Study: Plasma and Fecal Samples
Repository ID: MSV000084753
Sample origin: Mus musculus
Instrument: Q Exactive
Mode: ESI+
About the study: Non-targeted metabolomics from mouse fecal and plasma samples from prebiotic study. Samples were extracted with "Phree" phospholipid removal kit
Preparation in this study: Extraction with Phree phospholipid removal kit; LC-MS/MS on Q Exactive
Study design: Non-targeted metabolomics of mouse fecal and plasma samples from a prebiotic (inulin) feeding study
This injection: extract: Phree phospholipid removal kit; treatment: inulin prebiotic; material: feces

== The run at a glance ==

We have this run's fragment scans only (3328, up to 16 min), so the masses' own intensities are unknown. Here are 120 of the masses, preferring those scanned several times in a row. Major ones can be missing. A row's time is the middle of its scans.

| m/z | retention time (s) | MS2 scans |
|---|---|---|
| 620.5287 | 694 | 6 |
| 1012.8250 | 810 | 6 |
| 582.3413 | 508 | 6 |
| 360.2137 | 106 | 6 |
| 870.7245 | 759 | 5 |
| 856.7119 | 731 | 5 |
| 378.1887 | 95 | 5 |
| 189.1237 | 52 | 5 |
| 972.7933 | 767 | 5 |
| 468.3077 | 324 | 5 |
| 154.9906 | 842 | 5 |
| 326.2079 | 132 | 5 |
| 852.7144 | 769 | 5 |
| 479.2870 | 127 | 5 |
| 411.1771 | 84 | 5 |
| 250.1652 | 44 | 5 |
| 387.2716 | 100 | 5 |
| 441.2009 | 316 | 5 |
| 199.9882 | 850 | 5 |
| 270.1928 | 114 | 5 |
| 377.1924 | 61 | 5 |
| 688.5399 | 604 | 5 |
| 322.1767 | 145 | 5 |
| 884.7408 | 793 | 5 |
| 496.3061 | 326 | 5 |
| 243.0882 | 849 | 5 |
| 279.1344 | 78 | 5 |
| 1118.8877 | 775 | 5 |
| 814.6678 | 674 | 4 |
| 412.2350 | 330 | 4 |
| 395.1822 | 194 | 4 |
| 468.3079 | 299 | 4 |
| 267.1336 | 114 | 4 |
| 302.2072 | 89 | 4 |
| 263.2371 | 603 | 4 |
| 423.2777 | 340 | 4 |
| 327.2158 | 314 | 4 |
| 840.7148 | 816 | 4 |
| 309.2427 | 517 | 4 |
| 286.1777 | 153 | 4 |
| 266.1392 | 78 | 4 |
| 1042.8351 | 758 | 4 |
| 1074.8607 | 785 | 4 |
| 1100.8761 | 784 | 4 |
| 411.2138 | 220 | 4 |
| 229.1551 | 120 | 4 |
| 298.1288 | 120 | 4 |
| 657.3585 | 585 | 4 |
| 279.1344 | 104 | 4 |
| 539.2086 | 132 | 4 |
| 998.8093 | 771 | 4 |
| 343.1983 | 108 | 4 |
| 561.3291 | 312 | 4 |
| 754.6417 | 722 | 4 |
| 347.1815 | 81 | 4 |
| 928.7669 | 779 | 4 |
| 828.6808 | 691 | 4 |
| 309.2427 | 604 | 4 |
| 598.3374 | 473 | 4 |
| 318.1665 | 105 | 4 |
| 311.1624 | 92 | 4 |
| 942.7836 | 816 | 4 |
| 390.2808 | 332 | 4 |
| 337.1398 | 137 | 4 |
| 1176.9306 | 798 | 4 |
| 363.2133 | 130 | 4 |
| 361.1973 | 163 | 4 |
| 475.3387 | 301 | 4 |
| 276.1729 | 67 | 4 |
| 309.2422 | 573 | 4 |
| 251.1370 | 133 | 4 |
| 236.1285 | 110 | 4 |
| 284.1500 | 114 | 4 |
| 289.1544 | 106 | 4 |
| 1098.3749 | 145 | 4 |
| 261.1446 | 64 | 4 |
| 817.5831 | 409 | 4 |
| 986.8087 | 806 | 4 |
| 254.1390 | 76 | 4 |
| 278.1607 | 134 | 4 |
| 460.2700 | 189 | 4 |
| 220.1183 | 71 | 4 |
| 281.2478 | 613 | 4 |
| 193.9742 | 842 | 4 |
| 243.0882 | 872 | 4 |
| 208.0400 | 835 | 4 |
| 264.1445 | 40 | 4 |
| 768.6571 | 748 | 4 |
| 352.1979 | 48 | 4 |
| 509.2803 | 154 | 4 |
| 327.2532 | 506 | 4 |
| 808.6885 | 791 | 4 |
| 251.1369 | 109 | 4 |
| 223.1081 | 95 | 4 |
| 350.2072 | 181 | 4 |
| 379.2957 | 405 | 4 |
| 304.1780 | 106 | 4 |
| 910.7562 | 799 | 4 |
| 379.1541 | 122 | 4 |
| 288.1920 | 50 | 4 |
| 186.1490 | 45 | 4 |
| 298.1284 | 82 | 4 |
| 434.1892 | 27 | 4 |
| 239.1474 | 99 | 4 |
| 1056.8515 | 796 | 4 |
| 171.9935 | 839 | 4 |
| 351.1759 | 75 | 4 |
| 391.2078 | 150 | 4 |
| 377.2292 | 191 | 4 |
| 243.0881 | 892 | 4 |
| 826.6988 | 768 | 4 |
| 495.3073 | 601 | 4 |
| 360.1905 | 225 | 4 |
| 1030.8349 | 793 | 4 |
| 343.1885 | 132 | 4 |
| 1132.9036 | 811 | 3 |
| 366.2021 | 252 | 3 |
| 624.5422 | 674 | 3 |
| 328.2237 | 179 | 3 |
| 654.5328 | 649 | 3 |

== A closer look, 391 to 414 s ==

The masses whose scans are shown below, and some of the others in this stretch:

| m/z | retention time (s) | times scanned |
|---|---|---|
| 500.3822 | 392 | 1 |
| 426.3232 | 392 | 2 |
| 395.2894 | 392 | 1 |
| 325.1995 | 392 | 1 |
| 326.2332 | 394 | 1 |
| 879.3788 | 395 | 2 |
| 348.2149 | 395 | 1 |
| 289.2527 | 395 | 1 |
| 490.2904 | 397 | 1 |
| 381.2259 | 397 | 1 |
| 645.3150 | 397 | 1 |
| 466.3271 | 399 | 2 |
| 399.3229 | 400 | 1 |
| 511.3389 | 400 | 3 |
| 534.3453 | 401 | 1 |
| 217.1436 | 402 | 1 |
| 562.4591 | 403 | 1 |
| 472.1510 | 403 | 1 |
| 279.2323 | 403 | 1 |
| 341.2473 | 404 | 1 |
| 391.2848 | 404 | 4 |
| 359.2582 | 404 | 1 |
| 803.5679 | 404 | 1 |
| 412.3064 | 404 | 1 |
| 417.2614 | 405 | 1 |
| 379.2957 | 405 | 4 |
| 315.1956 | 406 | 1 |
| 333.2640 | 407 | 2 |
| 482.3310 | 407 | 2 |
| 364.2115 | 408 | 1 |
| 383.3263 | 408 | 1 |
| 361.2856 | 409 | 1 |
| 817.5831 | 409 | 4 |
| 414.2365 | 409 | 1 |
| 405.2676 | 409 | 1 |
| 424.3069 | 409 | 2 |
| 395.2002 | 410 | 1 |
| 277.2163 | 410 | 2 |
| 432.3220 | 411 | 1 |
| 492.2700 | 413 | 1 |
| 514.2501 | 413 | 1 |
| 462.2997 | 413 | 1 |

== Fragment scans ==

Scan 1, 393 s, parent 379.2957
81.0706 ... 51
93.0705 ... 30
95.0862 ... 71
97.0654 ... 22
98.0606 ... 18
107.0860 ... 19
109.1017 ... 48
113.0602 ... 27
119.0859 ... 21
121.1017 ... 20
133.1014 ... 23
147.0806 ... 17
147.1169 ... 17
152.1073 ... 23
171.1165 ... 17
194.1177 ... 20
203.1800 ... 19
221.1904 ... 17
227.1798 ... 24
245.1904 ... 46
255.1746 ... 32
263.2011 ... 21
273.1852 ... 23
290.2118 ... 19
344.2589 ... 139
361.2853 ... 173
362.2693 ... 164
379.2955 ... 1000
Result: Composition C22H39N2O3+; not identified further. Confidence 0.98.
Peak assignments: m/z 81.0706 C6H9+; m/z 93.0705 C7H9+; m/z 95.0862 C7H11+; m/z 97.0654 C6H9O+; m/z 98.0606 C5H8NO+; m/z 107.0860 C8H11+; m/z 109.1017 C8H13+; m/z 113.0602 C6H9O2+; m/z 119.0859 C9H11+; m/z 121.1017 C9H13+; m/z 133.1014 C10H13+; m/z 147.0806 C10H11O+; m/z 147.1169 C11H15+; m/z 152.1073 C9H14NO+; m/z 171.1165 C13H15+; m/z 194.1177 C11H16NO2+; m/z 203.1800 C15H23+; m/z 221.1904 C15H25O+; m/z 245.1904 C17H25O+; m/z 263.2011 C17H27O2+; m/z 290.2118 C18H28NO2+; m/z 344.2589 C22H34NO2+; m/z 361.2853 C22H37N2O2+; m/z 362.2693 C22H36NO3+; m/z 379.2955 precursor

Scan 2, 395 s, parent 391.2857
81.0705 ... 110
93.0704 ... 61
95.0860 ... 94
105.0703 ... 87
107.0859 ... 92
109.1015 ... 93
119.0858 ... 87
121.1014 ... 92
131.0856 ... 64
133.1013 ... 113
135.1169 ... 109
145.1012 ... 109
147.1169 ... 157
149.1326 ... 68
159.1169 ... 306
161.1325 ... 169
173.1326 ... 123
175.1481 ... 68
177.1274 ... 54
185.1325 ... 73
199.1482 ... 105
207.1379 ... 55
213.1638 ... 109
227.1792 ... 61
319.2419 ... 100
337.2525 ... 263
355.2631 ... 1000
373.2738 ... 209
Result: Ion C24H39O4+, likely [M+H]+ of C24H38O4; structure open. Confidence 0.80. Class: Steroids and steroid derivatives.
Structure candidates for C24H38O4 [M+H]+, most likely first: CC(CCC(=O)O)C1CCC2C3CC(=O)C4CC(O)CCC4(C)C3CCC12C (0.09); 3beta,7beta-Dihydroxychol-5-en-24-oic Acid, CC(CCC(=O)O)C1CCC2C3C(O)C=C4CC(O)CCC4(C)C3CCC12C (0.05); something else (0.86)
Peak assignments: m/z 81.0705 C6H9+; m/z 93.0704 C7H9+; m/z 95.0860 C7H11+; m/z 105.0703 C8H9+; m/z 107.0859 C8H11+; m/z 109.1015 C8H13+; m/z 119.0858 C9H11+; m/z 121.1014 C9H13+; m/z 131.0856 C10H11+; m/z 133.1013 C10H13+; m/z 135.1169 C10H15+; m/z 145.1012 C11H13+; m/z 147.1169 C11H15+; m/z 149.1326 C11H17+; m/z 159.1169 C12H15+; m/z 161.1325 C12H17+; m/z 173.1326 C13H17+; m/z 175.1481 C13H19+; m/z 177.1274 C12H17O+; m/z 185.1325 C14H17+; m/z 199.1482 C15H19+; m/z 207.1379 C13H19O2+; m/z 213.1638 C16H21+; m/z 227.1792 C17H23+; m/z 319.2419 C24H31+; m/z 337.2525 C24H33O+; m/z 355.2631 C24H35O2+; m/z 373.2738 C24H37O3+

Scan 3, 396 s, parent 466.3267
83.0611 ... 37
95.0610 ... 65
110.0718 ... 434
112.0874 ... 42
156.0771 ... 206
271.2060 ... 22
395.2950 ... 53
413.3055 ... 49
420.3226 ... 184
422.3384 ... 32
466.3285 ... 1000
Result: Composition C25H44N3O5+; not identified further. Confidence 0.99.
Peak assignments: m/z 83.0611 C4H7N2+; m/z 95.0610 C5H7N2+; m/z 110.0718 C5H8N3+; m/z 112.0874 C5H10N3+; m/z 156.0771 C6H10N3O2+; m/z 271.2060 C19H27O+; m/z 395.2950 C25H37N3O+•; m/z 413.3055 C25H39N3O2+•; m/z 420.3226 C24H42N3O3+; m/z 422.3384 C24H44N3O3+; m/z 466.3285 precursor

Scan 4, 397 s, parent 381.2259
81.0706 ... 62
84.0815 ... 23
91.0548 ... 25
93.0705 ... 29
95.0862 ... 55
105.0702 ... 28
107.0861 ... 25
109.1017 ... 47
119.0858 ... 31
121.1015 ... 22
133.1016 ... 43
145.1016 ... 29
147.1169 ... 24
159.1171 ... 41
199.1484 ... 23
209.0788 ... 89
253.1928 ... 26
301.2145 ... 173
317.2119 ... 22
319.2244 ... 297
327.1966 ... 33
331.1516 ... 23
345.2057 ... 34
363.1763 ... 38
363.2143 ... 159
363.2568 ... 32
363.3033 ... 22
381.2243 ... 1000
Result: Tentative composition C19H34NaO6+. Confidence 0.70.
Peak assignments: m/z 81.0706 C6H9+; m/z 91.0548 C7H7+; m/z 93.0705 C7H9+; m/z 95.0862 C7H11+; m/z 105.0702 C8H9+; m/z 107.0861 C8H11+; m/z 109.1017 C8H13+; m/z 119.0858 C9H11+; m/z 121.1015 C9H13+; m/z 133.1016 C10H13+; m/z 145.1016 C11H13+; m/z 147.1169 C11H15+; m/z 159.1171 C12H15+; m/z 199.1484 C15H19+; m/z 209.0788 C9H14NaO4+; m/z 301.2145 C18H30NaO2+; m/z 319.2244 C18H32NaO3+; m/z 363.2143 C19H32NaO5+; m/z 381.2243 precursor

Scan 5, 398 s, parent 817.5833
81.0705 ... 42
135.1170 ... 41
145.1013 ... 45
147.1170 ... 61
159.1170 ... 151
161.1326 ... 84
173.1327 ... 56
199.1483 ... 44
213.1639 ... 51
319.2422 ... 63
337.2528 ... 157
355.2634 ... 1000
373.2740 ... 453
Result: Composition C48H81O10+; not identified further. Confidence 1.00. Class: Steroids and steroid derivatives.
Peak assignments: m/z 81.0705 C6H9+; m/z 135.1170 C10H15+; m/z 145.1013 C11H13+; m/z 147.1170 C11H15+; m/z 159.1170 C12H15+; m/z 161.1326 C12H17+; m/z 173.1327 C13H17+; m/z 199.1483 C15H19+; m/z 213.1639 C16H21+; m/z 319.2422 C24H31+; m/z 337.2528 C24H33O+; m/z 355.2634 C24H35O2+; m/z 373.2740 C24H37O3+

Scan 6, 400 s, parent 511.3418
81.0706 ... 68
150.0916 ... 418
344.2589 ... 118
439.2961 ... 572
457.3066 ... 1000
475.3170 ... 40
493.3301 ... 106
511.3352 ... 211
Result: Ion C27H47N2O7+, likely [M+H]+ of C27H46N2O7; structure open. Confidence 0.78. Class: Fatty Acyls.
Peak assignments: m/z 81.0706 C6H9+; m/z 150.0916 C9H12NO+; m/z 344.2589 C22H34NO2+; m/z 439.2961 C27H39N2O3+; m/z 457.3066 C27H41N2O4+; m/z 475.3170 C27H43N2O5+; m/z 493.3301 C27H45N2O6+; m/z 511.3352 precursor

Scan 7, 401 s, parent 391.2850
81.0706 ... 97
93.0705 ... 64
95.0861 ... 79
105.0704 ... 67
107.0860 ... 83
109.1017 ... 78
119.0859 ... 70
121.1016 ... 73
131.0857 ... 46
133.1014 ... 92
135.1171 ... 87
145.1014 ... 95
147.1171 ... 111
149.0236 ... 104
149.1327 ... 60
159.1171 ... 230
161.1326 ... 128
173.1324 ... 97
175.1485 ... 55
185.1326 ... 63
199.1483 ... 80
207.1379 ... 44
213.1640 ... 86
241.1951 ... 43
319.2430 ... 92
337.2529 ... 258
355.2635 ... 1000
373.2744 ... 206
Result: Ion C24H39O4+, likely [M+H]+ of C24H38O4; structure open. Confidence 0.80. Class: Steroids and steroid derivatives.
Structure candidates for C24H38O4 [M+H]+, most likely first: CC(CCC(=O)O)C1CCC2C3CC(=O)C4CC(O)CCC4(C)C3CCC12C (0.09); 3beta,7beta-Dihydroxychol-5-en-24-oic Acid, CC(CCC(=O)O)C1CCC2C3C(O)C=C4CC(O)CCC4(C)C3CCC12C (0.05); something else (0.86)
Peak assignments: m/z 81.0706 C6H9+; m/z 93.0705 C7H9+; m/z 95.0861 C7H11+; m/z 105.0704 C8H9+; m/z 107.0860 C8H11+; m/z 109.1017 C8H13+; m/z 119.0859 C9H11+; m/z 121.1016 C9H13+; m/z 131.0857 C10H11+; m/z 133.1014 C10H13+; m/z 135.1171 C10H15+; m/z 145.1014 C11H13+; m/z 147.1171 C11H15+; m/z 149.0236 C8H5O3+; m/z 149.1327 C11H17+; m/z 159.1171 C12H15+; m/z 161.1326 C12H17+; m/z 173.1324 C13H17+; m/z 175.1485 C13H19+; m/z 185.1326 C14H17+; m/z 199.1483 C15H19+; m/z 207.1379 C13H19O2+; m/z 213.1640 C16H21+; m/z 241.1951 C18H25+; m/z 319.2430 C24H31+; m/z 337.2529 C24H33O+; m/z 355.2635 C24H35O2+; m/z 373.2744 C24H37O3+

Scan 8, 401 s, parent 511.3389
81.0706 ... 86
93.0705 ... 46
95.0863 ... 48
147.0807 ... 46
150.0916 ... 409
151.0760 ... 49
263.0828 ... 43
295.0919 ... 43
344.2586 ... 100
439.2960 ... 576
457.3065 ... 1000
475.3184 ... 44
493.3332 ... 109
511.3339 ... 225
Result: Ion C27H47N2O7+, likely [M+H]+ of C27H46N2O7; structure open. Confidence 0.78.
Peak assignments: m/z 81.0706 C6H9+; m/z 93.0705 C7H9+; m/z 95.0863 C7H11+; m/z 147.0807 C10H11O+; m/z 150.0916 C9H12NO+; m/z 151.0760 C9H11O2+; m/z 344.2586 C22H34NO2+; m/z 439.2960 C27H39N2O3+; m/z 457.3065 C27H41N2O4+; m/z 475.3184 C27H43N2O5+; m/z 511.3339 precursor

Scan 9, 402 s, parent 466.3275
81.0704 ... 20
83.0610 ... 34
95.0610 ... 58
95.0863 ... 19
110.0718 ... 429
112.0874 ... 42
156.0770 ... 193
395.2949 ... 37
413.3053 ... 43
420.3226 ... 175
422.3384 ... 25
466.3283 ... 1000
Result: Composition C25H44N3O5+; not identified further. Confidence 0.99.
Peak assignments: m/z 81.0704 C6H9+; m/z 83.0610 C4H7N2+; m/z 95.0610 C5H7N2+; m/z 95.0863 C7H11+; m/z 110.0718 C5H8N3+; m/z 112.0874 C5H10N3+; m/z 156.0770 C6H10N3O2+; m/z 420.3226 C24H42N3O3+; m/z 422.3384 C24H44N3O3+; m/z 466.3283 precursor

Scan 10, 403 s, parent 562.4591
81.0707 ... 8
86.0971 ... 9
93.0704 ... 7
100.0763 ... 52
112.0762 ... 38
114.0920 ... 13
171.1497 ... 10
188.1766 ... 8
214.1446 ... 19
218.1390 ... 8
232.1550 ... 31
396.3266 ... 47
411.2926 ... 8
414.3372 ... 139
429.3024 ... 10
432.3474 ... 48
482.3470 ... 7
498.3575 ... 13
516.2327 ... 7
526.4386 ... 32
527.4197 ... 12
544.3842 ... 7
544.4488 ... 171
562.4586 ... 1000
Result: Ion C33H60N3O4+, likely [M+H]+ of C33H59N3O4; structure open. Confidence 0.96. Class: Steroids and steroid derivatives.
Peak assignments: m/z 81.0707 C6H9+; m/z 86.0971 C5H12N+; m/z 93.0704 C7H9+; m/z 100.0763 C5H10NO+; m/z 112.0762 C6H10NO+; m/z 114.0920 C6H12NO+; m/z 171.1497 C9H19N2O+; m/z 188.1766 C9H22N3O+; m/z 214.1446 C11H20NO3+; m/z 218.1390 C10H20NO4+; m/z 232.1550 C11H22NO4+; m/z 414.3372 C27H44NO2+; m/z 432.3474 C27H46NO3+; m/z 526.4386 C33H56N3O2+; m/z 527.4197 C33H55N2O3+; m/z 544.4488 C33H58N3O3+; m/z 562.4586 precursor

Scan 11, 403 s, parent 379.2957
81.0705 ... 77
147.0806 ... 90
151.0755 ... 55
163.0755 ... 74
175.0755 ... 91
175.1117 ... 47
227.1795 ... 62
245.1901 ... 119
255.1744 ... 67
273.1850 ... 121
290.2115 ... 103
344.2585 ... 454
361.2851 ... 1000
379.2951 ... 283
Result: Ion C22H39N2O3+, likely [M+H]+ of C22H38N2O3; structure open. Confidence 0.91.
Peak assignments: m/z 81.0705 C6H9+; m/z 147.0806 C10H11O+; m/z 151.0755 C9H11O2+; m/z 163.0755 C10H11O2+; m/z 175.0755 C11H11O2+; m/z 175.1117 C12H15O+; m/z 245.1901 C17H25O+; m/z 290.2115 C18H28NO2+; m/z 344.2585 C22H34NO2+; m/z 361.2851 C22H37N2O2+; m/z 379.2951 precursor

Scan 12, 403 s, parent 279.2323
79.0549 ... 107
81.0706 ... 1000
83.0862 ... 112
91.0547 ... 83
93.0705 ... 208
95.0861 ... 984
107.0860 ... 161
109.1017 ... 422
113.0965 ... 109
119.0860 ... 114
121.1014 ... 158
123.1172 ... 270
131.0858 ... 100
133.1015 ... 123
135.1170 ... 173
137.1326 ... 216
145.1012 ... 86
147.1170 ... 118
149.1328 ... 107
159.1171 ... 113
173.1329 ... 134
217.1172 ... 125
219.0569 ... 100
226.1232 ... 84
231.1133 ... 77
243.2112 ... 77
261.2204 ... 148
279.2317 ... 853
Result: Level 3: C18H30O2 | [M+H]+ | FA 18:3 or isomer. The chain is known only by its carbons and double bonds.
Peak assignments: m/z 79.0549 C6H7+; m/z 81.0706 C6H9+; m/z 83.0862 C6H11+; m/z 91.0547 C7H7+; m/z 93.0705 C7H9+; m/z 95.0861 C7H11+; m/z 107.0860 C8H11+; m/z 109.1017 C8H13+; m/z 119.0860 C9H11+; m/z 121.1014 C9H13+; m/z 123.1172 C9H15+; m/z 131.0858 C10H11+; m/z 133.1015 C10H13+; m/z 135.1170 C10H15+; m/z 137.1326 C10H17+; m/z 145.1012 C11H13+; m/z 147.1170 C11H15+; m/z 149.1328 C11H17+; m/z 243.2112 C18H27+; m/z 279.2317 precursor

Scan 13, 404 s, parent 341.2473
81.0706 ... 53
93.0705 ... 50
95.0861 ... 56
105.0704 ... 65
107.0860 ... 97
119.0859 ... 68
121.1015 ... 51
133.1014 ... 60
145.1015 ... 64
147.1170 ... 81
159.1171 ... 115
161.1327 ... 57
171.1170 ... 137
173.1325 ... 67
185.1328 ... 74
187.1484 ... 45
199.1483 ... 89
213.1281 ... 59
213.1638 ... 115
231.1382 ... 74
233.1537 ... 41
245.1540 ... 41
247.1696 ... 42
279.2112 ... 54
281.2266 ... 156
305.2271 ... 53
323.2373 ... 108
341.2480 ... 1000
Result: Composition C23H33O2+; not identified further. Confidence 1.00.
Peak assignments: m/z 81.0706 C6H9+; m/z 93.0705 C7H9+; m/z 95.0861 C7H11+; m/z 105.0704 C8H9+; m/z 107.0860 C8H11+; m/z 119.0859 C9H11+; m/z 121.1015 C9H13+; m/z 133.1014 C10H13+; m/z 145.1015 C11H13+; m/z 147.1170 C11H15+; m/z 159.1171 C12H15+; m/z 161.1327 C12H17+; m/z 171.1170 C13H15+; m/z 173.1325 C13H17+; m/z 185.1328 C14H17+; m/z 187.1484 C14H19+; m/z 199.1483 C15H19+; m/z 213.1281 C15H17O+; m/z 213.1638 C16H21+; m/z 231.1382 C15H19O2+; m/z 233.1537 C15H21O2+; m/z 245.1540 C16H21O2+; m/z 247.1696 C16H23O2+; m/z 279.2112 C21H27+; m/z 281.2266 C21H29+; m/z 305.2271 C23H29+; m/z 323.2373 C23H31O+; m/z 341.2480 precursor

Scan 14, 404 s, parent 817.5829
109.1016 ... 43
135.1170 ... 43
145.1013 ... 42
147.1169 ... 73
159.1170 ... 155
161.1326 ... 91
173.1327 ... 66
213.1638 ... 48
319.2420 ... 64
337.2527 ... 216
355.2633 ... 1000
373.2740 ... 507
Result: Composition C48H81O10+; not identified further. Confidence 1.00. Class: Steroids and steroid derivatives.
Peak assignments: m/z 109.1016 C8H13+; m/z 135.1170 C10H15+; m/z 145.1013 C11H13+; m/z 147.1169 C11H15+; m/z 159.1170 C12H15+; m/z 161.1326 C12H17+; m/z 173.1327 C13H17+; m/z 213.1638 C16H21+; m/z 319.2420 C24H31+; m/z 337.2527 C24H33O+; m/z 355.2633 C24H35O2+; m/z 373.2740 C24H37O3+

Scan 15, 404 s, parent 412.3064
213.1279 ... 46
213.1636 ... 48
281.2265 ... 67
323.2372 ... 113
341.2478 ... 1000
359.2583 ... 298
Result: Tentatively Norcholic acid, CC(CC(=O)O)C1CCC2C3C(O)CC4CC(O)CCC4(C)C3CC(O)C12C (C23H38O5, [M+NH4]+). Confidence 0.53. Class: Steroids and steroid derivatives.
Structure candidates for C23H38O5 [M+NH4]+, most likely first: Norcholic acid, CC(CC(=O)O)C1CCC2C3C(O)CC4CC(O)CCC4(C)C3CC(O)C12C (0.53); CC(CCC(=O)O)C1CCC2C1C(O)CC1C2C(O)CC2CC(O)CCC21C (0.08); CC(CCC(=O)O)C1CCC2C3C(O)CC4CC(O)CCC4C3CC(O)C12C (0.05); Noravicholic acid, CC(CC(=O)O)C1C(O)CC2C3C(O)CC4CC(O)CCC4(C)C3CCC21C (0.04); CC(CCC(=O)O)C1C(O)CC2C1CCC1C2C(O)CC2CC(O)CCC21C (0.04); something else (0.26)
Peak assignments: m/z 213.1279 C15H17O+; m/z 213.1636 C16H21+; m/z 281.2265 C21H29+; m/z 323.2372 C23H31O+; m/z 341.2478 C23H33O2+; m/z 359.2583 C23H35O3+

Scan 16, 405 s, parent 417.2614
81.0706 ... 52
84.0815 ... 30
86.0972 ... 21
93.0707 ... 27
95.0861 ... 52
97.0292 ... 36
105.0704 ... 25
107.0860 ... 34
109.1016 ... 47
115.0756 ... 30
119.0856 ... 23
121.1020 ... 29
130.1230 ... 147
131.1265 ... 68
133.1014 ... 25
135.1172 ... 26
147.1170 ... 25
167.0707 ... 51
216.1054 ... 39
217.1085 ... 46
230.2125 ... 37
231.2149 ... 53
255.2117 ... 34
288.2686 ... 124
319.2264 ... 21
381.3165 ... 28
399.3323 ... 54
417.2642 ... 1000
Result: Elutes with scan 15, and the two masses fit one molecule, C23H38O5, as [M+NH4]+ there and [M+Na]+ here. From this scan alone: By mass alone: 147.1170 C11H15+, 135.1172 C10H15+, 133.1014 C10H13+, 130.1230 C7H16NO+, 121.1020 C9H13+, 119.0856 C9H11+, 115.0756 C6H11O2+, 109.1016 C8H13+, 107.0860 C8H11+, 105.0704 C8H9+, 97.0292 C5H5O2+, 95.0861 C7H11+, 93.0707 C7H9+, 86.0972 C5H12N+, 84.0815 C5H10N+, 81.0706 C6H9+. Formula: undetermined. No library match.

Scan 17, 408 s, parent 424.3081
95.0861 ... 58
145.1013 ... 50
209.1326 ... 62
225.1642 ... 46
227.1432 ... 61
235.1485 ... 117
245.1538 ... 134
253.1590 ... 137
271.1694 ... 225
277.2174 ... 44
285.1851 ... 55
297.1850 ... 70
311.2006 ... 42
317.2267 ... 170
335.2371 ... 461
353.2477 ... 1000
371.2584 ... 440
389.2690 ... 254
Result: Tentatively 7-Ketodeoxycholic acid, CC(CCC(=O)O)C1CCC2C3C(=O)CC4CC(O)CCC4(C)C3CC(O)C12C (C24H38O5, [M+NH4]+). Confidence 0.65. Class: Steroids and steroid derivatives.
Structure candidates for C24H38O5 [M+NH4]+, most likely first: 7-Ketodeoxycholic acid, CC(CCC(=O)O)C1CCC2C3C(=O)CC4CC(O)CCC4(C)C3CC(O)C12C (0.65); something else (0.35)
Peak assignments: m/z 95.0861 C7H11+; m/z 145.1013 C11H13+; m/z 209.1326 C16H17+; m/z 225.1642 C17H21+; m/z 227.1432 C16H19O+; m/z 277.2174 C18H29O2+; m/z 311.2006 C21H27O2+; m/z 335.2371 C24H31O+; m/z 353.2477 C24H33O2+; m/z 371.2584 C24H35O3+; m/z 389.2690 C24H37O4+

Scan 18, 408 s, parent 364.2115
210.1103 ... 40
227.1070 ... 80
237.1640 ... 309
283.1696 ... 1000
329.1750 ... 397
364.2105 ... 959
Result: Ion C20H30NO5+, likely [M+NH4]+ of C20H26O5; structure open. Confidence 0.97. Class: Prenol lipids.
Structure candidates for C20H26O5 [M+NH4]+, most likely first: CC(C(=O)O)c1ccc2c(c1)C(O)CC1C(C)(C(=O)O)CCCC21C (in silico) (0.08); CC(CO)c1ccc2c(c1)C(=O)CC1C(C)(C(=O)O)CCC(O)C21C (0.05); something else (0.87)
Peak assignments: m/z 237.1640 C18H21+; m/z 283.1696 C19H23O2+; m/z 329.1750 C20H25O4+; m/z 364.2105 precursor

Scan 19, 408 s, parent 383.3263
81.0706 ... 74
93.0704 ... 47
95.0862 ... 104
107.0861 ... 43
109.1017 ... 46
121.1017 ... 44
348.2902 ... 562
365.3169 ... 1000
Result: Ion C22H43N2O3+, likely [M+H]+ of C22H42N2O3; structure open. Confidence 0.93.
Peak assignments: m/z 81.0706 C6H9+; m/z 93.0704 C7H9+; m/z 95.0862 C7H11+; m/z 107.0861 C8H11+; m/z 109.1017 C8H13+; m/z 121.1017 C9H13+; m/z 348.2902 C22H38NO2+; m/z 365.3169 C22H41N2O2+

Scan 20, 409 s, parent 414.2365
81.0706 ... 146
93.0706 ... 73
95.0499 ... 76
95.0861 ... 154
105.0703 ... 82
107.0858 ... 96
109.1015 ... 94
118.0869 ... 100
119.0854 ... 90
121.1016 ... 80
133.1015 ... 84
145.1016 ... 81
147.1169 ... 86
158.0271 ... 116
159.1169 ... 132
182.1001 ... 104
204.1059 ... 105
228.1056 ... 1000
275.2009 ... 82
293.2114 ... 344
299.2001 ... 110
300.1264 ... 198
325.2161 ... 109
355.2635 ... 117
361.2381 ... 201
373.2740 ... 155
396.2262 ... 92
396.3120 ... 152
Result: By mass alone: 159.1169 C12H15+, 147.1169 C11H15+, 145.1016 C11H13+, 133.1015 C10H13+, 121.1016 C9H13+, 119.0854 C9H11+, 118.0869 C5H12NO2+, 109.1015 C8H13+, 107.0858 C8H11+, 105.0703 C8H9+, 95.0861 C7H11+, 95.0499 C6H7O+, 93.0706 C7H9+, 81.0706 C6H9+. Formula: undetermined. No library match.

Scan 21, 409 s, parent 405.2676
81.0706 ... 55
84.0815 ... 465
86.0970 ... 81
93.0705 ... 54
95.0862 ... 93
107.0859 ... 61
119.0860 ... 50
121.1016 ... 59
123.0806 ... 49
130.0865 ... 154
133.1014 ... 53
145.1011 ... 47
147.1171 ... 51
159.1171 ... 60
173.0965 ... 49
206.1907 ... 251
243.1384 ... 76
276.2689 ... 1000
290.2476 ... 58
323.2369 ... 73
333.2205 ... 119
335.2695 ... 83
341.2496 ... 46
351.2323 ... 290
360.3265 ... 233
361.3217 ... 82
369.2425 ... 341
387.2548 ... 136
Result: By mass alone: 159.1171 C12H15+, 147.1171 C11H15+, 133.1014 C10H13+, 130.0865 C6H12NO2+, 121.1016 C9H13+, 107.0859 C8H11+, 95.0862 C7H11+, 93.0705 C7H9+, 86.0970 C5H12N+, 84.0815 C5H10N+, 81.0706 C6H9+. Formula: undetermined. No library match.

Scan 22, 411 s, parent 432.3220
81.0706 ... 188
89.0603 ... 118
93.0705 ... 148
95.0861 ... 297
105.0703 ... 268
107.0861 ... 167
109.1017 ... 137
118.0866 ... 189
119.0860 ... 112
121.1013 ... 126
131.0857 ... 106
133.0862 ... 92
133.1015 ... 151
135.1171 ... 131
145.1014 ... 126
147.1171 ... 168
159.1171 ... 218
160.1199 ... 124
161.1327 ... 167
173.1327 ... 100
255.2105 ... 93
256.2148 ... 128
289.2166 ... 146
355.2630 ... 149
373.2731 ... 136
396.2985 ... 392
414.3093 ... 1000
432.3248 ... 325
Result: By mass alone: 173.1327 C13H17+, 161.1327 C12H17+, 159.1171 C12H15+, 147.1171 C11H15+, 145.1014 C11H13+, 135.1171 C10H15+, 133.1015 C10H13+, 133.0862 C6H13O3+, 131.0857 C10H11+, 121.1013 C9H13+, 119.0860 C9H11+, 118.0866 C5H12NO2+, 109.1017 C8H13+, 107.0861 C8H11+, 105.0703 C8H9+, 95.0861 C7H11+, 93.0705 C7H9+, 89.0603 C4H9O2+, 81.0706 C6H9+. Formula: undetermined. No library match.

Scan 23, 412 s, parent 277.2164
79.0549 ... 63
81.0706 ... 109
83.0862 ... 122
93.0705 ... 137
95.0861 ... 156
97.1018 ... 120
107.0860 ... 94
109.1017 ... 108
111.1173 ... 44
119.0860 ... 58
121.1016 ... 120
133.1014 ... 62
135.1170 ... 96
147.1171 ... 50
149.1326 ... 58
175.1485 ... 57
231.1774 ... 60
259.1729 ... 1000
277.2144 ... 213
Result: Composition C18H29O2+; not identified further.

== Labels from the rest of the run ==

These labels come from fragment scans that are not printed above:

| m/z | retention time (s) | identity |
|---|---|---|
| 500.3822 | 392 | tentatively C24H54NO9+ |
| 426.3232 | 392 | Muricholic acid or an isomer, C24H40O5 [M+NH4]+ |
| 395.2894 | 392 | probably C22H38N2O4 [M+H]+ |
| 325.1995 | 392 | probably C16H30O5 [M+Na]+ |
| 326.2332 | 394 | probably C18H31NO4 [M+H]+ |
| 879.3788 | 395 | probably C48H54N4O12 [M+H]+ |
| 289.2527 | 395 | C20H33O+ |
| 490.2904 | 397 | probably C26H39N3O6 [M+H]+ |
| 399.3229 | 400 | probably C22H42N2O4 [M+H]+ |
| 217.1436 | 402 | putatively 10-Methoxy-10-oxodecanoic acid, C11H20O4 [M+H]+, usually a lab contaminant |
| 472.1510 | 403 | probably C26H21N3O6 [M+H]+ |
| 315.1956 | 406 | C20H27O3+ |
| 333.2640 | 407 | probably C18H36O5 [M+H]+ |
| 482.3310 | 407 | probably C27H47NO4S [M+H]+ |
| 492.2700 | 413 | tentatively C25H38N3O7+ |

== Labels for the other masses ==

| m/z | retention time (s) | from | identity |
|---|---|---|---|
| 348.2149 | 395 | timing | probably [M+Na]+ of the molecule that gives 326.2332 (C18H31NO4) |
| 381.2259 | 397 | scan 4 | tentatively C19H34NaO6+ |
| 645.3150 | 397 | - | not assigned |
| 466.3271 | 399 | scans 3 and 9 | C25H44N3O5+ |
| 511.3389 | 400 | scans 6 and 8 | probably C27H46N2O7 [M+H]+ |
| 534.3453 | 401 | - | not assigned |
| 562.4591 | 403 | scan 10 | probably C33H59N3O4 [M+H]+ |
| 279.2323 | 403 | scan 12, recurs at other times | tentatively FA 18:3 or an isomer, C18H30O2 [M+H]+ (perhaps background, or a peak's tail) |
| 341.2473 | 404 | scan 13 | C23H33O2+ |
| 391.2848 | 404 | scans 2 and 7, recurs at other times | probably C24H38O4 [M+H]+ (perhaps background, or a peak's tail) |
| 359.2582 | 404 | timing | probably [M+H-2H2O]+ of the molecule that gives 412.3064 (tentatively Norcholic acid) |
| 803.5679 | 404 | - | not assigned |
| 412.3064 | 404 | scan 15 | tentatively Norcholic acid, C23H38O5 [M+NH4]+ |
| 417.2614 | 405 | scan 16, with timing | probably [M+Na]+ of the molecule that gives 412.3064 (tentatively Norcholic acid) |
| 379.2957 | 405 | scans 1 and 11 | probably C22H38N2O3 [M+H]+ |
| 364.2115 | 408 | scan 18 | probably C20H26O5 [M+NH4]+ |
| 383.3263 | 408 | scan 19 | probably C22H42N2O3 [M+H]+ |
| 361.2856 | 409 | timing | probably [M+H-H2O]+ of the molecule that gives 379.2957 (C22H38N2O3) |
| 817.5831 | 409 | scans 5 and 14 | C48H81O10+ |
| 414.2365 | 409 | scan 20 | not assigned |
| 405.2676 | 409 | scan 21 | not assigned |
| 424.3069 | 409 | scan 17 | tentatively 7-Ketodeoxycholic acid, C24H38O5 [M+NH4]+ |
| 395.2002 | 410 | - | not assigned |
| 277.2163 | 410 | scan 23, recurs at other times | probably C18H29O2+ (perhaps background, or a peak's tail) |
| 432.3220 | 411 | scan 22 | not assigned |
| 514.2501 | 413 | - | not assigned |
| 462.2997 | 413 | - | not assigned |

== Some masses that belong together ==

- At 394 s, 2 masses probably come from one molecule, C18H31NO4: 326.2332 [M+H]+ and 348.2149 [M+Na]+.
- At 404 s, 3 masses probably come from one molecule, tentatively Norcholic acid (C23H38O5): 412.3064 [M+NH4]+, 417.2614 [M+Na]+ and 359.2582 [M+H-2H2O]+.
- At 405 s, 2 masses probably come from one molecule, C22H38N2O3: 379.2957 [M+H]+ and 361.2856 [M+H-H2O]+.